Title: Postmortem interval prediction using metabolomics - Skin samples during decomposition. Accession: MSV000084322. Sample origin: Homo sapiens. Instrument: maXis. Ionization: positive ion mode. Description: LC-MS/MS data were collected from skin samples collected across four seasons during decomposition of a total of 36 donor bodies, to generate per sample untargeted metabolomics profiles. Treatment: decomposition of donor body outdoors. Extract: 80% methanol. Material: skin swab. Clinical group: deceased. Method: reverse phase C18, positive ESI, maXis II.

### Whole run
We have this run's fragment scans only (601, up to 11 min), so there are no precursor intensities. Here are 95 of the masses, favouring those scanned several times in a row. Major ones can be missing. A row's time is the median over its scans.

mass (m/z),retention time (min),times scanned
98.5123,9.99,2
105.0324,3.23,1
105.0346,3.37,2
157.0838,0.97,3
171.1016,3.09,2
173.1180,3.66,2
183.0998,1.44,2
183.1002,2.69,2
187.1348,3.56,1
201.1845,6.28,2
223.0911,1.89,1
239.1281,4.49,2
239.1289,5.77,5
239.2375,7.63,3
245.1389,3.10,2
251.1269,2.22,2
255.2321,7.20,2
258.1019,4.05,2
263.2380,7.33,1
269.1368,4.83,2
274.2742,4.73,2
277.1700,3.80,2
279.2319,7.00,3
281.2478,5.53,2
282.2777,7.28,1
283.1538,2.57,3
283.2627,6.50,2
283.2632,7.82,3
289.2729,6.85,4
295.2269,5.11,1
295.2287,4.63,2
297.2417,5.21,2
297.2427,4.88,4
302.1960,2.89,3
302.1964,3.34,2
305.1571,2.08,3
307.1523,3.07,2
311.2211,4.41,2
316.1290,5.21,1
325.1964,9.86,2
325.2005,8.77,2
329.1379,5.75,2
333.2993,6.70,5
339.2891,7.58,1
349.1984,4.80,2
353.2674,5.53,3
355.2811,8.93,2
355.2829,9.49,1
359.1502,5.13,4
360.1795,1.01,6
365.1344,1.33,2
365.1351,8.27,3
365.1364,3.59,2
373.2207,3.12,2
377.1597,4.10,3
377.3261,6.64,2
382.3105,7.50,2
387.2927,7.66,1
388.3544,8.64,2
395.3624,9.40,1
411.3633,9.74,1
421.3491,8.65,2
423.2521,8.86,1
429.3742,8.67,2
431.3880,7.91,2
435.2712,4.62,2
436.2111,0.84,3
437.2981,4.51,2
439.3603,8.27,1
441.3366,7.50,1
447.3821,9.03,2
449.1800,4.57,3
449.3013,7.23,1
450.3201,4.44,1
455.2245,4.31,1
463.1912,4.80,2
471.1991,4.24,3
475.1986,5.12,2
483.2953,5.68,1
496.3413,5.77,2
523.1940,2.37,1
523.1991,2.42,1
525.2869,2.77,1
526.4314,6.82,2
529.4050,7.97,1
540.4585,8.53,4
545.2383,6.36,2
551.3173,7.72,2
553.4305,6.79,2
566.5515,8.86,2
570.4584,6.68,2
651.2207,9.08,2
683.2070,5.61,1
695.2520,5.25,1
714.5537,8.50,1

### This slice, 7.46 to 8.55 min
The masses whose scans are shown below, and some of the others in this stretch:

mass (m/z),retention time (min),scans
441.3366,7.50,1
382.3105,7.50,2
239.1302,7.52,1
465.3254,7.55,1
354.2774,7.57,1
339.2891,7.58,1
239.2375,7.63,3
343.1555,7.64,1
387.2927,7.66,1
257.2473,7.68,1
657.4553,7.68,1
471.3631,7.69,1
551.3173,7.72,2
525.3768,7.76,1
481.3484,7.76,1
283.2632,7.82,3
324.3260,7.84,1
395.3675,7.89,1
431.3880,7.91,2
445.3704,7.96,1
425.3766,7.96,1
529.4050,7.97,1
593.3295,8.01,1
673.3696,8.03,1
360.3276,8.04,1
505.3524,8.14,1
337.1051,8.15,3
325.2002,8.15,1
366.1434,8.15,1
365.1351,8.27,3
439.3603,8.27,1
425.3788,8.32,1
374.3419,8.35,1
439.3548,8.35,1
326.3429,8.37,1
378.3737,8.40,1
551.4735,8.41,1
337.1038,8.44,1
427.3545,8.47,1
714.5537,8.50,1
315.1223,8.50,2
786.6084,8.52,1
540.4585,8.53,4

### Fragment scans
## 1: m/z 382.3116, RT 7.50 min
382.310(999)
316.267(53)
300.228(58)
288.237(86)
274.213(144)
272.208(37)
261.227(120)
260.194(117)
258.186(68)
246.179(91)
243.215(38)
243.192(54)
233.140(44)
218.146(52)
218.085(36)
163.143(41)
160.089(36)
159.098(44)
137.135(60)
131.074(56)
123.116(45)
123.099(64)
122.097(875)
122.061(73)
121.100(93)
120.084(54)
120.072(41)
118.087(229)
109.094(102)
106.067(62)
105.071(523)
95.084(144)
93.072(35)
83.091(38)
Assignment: Ion C26H40NO+, likely [M+H]+ of C26H39NO; structure open.
Annotated peaks: 105.071 C8H9+; 106.067 C7H8N+; 121.100 C9H13+; 122.061 C7H8NO+; 122.097 C8H12N+; 123.116 C9H15+; 258.186 C17H24NO+; 316.267 C21H34NO+ loss of C5H6; 382.310 C26H40NO+ (precursor)

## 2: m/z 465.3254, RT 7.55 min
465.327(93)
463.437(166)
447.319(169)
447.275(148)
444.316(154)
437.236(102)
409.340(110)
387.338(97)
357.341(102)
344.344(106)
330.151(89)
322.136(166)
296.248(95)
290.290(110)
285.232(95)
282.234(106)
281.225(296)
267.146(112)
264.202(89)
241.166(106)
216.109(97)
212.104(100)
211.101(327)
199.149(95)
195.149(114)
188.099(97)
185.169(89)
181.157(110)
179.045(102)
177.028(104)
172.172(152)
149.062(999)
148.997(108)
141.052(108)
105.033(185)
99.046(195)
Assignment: Neutral losses: H2O to 447.319. By mass alone: 99.046 C5H7O2+. No confident formula. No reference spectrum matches.

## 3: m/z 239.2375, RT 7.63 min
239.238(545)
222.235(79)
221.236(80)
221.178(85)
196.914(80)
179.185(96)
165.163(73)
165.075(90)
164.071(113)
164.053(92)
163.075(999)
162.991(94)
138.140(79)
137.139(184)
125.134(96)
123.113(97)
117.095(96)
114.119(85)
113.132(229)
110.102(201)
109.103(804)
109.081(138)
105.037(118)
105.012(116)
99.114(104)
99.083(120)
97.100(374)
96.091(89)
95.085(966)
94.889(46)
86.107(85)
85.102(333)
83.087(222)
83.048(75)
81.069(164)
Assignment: The ion is C16H31O+. This scan alone may not settle the call. Some main peaks are unassigned, so the spectrum may be mixed.

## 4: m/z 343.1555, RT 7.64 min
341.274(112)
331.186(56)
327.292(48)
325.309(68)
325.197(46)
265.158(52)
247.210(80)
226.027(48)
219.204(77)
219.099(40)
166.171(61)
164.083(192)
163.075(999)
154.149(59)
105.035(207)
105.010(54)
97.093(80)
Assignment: [M+H]+ of C20H22O5; best candidate, uncertain: Di(propylene glycol) dibenzoate, CC(COCC(C)OC(=O)c1ccccc1)OC(=O)c1ccccc1. This scan alone may not settle the call.
Possible structures for C20H22O5 [M+H]+ (probability): Di(propylene glycol) dibenzoate, CC(COCC(C)OC(=O)c1ccccc1)OC(=O)c1ccccc1 0.56; 2-(2-benzoyloxypropoxy)propyl benzoate, CC(COC(=O)c1ccccc1)OCC(C)OC(=O)c1ccccc1 0.03; not listed 0.41
Annotated peaks: 105.035 C7H5O+; 163.075 C10H11O2+; 265.158 C19H21O+ loss of CH2O4

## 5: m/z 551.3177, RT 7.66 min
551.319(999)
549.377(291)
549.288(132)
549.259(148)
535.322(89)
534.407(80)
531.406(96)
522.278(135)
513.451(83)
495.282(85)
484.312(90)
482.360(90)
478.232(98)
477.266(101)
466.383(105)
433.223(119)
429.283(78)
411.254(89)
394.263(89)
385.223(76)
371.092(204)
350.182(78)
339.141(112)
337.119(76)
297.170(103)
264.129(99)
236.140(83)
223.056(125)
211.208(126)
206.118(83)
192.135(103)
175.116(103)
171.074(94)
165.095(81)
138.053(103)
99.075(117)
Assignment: Ion formula probably C28H48NaO9+. This ion alone may not settle the call.

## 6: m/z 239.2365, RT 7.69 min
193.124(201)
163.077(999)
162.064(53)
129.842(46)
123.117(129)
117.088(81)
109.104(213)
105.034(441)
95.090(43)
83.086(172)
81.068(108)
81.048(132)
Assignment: Ion formula probably C16H31O+. This scan alone may not settle the call. Some main peaks are unassigned, so the spectrum may be mixed.

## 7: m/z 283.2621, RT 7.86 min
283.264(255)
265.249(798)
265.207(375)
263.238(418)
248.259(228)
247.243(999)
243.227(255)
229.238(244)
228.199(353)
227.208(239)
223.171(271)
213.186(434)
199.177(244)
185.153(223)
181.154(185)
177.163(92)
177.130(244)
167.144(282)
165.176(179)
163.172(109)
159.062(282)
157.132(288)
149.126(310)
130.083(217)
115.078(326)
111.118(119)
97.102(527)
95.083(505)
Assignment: The ion is C18H35O2+.

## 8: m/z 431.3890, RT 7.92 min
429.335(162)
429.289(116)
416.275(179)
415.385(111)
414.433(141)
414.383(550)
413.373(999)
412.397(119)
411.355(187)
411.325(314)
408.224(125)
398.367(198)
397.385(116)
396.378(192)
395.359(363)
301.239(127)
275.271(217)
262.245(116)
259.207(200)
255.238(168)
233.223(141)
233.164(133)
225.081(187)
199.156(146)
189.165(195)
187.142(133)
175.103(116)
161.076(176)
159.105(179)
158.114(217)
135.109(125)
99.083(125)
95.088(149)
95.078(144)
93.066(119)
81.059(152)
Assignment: The ion is C29H51O2+. This scan alone may not settle the call. Some main peaks are unassigned, so the spectrum may be mixed.

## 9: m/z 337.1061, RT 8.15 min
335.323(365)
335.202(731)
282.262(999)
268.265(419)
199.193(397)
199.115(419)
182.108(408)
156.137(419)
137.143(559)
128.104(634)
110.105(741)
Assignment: Ion formula probably C18H18NaO5+. This ion alone may not settle the call.

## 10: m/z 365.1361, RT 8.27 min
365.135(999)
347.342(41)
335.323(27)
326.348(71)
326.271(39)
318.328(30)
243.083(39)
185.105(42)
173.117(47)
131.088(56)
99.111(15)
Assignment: Ion formula probably C20H22NaO5+. This ion alone may not settle the call.

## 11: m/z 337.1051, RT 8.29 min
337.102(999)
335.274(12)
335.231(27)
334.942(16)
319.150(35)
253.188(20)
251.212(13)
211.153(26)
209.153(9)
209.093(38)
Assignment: Ion formula probably C18H18NaO5+. This ion alone may not settle the call.

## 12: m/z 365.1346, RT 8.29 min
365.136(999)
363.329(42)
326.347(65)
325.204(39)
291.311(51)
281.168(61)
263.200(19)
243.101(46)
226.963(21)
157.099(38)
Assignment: Ion formula probably C20H22NaO5+. This ion alone may not settle the call.

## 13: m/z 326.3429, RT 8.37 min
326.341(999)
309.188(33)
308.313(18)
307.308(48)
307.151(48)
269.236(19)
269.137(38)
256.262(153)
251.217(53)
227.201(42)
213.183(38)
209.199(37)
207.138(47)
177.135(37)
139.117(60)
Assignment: Ion formula probably C21H44NO+. This scan alone may not settle the call.

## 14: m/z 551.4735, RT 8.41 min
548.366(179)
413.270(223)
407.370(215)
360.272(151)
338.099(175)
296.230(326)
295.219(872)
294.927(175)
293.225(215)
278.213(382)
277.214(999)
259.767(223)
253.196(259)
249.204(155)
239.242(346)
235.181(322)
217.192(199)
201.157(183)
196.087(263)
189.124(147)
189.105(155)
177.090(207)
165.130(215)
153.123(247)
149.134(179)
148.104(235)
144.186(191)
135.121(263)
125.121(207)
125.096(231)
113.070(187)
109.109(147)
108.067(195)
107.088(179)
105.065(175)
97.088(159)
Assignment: By mass alone: 149.134 C11H17+, 105.065 C3H9N2O2+. No confident formula. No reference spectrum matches.

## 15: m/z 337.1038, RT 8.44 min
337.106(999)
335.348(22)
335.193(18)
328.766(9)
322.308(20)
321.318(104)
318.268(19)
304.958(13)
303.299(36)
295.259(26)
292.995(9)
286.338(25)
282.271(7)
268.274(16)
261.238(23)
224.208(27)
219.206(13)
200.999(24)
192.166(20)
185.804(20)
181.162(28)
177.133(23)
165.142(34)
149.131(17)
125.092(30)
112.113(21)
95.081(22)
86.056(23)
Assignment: The ion is C18H18NaO5+. This ion alone may not settle the call.

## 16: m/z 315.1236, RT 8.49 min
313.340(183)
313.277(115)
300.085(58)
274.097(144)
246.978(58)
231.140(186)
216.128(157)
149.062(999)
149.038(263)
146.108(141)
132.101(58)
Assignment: Ion formula probably C18H19O5+. This scan alone may not settle the call. Some main peaks are unassigned, so the spectrum may be mixed.

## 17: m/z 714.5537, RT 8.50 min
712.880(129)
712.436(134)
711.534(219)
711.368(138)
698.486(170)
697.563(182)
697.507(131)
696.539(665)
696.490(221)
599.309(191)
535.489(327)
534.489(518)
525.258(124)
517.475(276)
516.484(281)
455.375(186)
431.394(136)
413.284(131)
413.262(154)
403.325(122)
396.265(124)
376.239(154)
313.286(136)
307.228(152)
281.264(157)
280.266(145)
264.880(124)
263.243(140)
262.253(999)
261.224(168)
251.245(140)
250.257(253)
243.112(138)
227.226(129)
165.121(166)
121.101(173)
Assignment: Likely the lipid HexCer 34:2;O3 (C40H75NO9, [M+H]+).
Annotated peaks: 121.101 C9H13+; 261.224 C18H29O+; 262.253 C18H32N+; 280.266 C18H34NO+; 307.228 C19H31O3+; 313.286 C23H37+; 455.375 C27H51O5+; 517.475 C38H61+; 534.489 C34H64NO3+; 535.489 C38H63O+; 696.539 C40H74NO8+ loss of H2O

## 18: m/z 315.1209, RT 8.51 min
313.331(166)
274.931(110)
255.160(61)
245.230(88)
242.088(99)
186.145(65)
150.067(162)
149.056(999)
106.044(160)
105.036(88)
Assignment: Ion formula probably C18H19O5+. This scan alone may not settle the call. Some main peaks are unassigned, so the spectrum may be mixed.

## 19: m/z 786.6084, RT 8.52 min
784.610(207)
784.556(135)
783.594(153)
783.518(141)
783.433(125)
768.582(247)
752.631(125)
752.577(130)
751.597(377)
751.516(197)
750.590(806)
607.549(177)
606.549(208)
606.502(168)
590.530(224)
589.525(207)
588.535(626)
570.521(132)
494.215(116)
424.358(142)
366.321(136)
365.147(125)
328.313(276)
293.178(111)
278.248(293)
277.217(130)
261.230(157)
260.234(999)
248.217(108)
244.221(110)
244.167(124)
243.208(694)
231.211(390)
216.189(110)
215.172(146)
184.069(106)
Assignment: Tentatively the lipid HexCer 38:2;O4 (C44H83NO10, [M+H]+).
Annotated peaks: 231.211 C17H27+; 277.217 C18H29O2+; 278.248 C18H32NO+; 424.358 C29H46NO+; 588.535 C38H70NO3+; 589.525 C38H69O4+; 606.549 C38H72NO4+; 607.549 C42H71O2+; 750.590 C44H80NO8+ loss of 2 H2O

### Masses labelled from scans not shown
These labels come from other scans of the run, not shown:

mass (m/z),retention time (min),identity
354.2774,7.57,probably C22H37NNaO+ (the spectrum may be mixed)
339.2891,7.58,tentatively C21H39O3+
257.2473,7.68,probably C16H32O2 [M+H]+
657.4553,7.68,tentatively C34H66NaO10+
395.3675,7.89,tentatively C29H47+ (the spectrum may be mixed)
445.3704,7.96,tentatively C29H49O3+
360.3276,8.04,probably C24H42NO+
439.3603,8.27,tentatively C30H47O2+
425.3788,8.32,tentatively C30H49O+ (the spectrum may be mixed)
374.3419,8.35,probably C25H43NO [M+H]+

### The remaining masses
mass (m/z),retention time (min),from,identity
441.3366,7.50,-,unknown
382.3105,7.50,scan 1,probably C26H39NO [M+H]+
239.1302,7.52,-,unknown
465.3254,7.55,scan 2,unknown
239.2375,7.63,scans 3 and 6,probably C16H31O+ (the spectrum may be mixed)
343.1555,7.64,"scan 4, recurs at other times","tentatively Di(propylene glycol) dibenzoate, C20H22O5 [M+H]+, usually a lab contaminant (perhaps background, or a peak's tail)"
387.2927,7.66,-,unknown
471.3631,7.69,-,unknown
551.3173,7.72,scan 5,tentatively C28H48NaO9+
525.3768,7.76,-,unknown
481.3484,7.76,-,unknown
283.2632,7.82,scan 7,probably C18H35O2+
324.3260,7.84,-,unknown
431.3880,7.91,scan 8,probably C29H51O2+ (the spectrum may be mixed)
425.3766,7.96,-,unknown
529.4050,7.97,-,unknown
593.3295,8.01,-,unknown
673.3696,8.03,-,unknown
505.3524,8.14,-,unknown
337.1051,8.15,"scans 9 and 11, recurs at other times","tentatively C18H18NaO5+ (perhaps background, or a peak's tail)"
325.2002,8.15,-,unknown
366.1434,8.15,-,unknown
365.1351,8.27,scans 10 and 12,tentatively C20H22NaO5+
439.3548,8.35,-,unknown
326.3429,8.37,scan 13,tentatively C21H44NO+
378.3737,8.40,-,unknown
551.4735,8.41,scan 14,unknown
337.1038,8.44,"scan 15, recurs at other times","probably C18H18NaO5+ (perhaps background, or a peak's tail)"
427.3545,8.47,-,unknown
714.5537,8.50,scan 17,"likely HexCer 34:2;O3, C40H75NO9 [M+H]+"
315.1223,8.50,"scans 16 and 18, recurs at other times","tentatively C18H19O5+ (the spectrum may be mixed) (perhaps background, or a peak's tail)"
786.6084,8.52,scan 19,"tentatively HexCer 38:2;O4, C44H83NO10 [M+H]+"
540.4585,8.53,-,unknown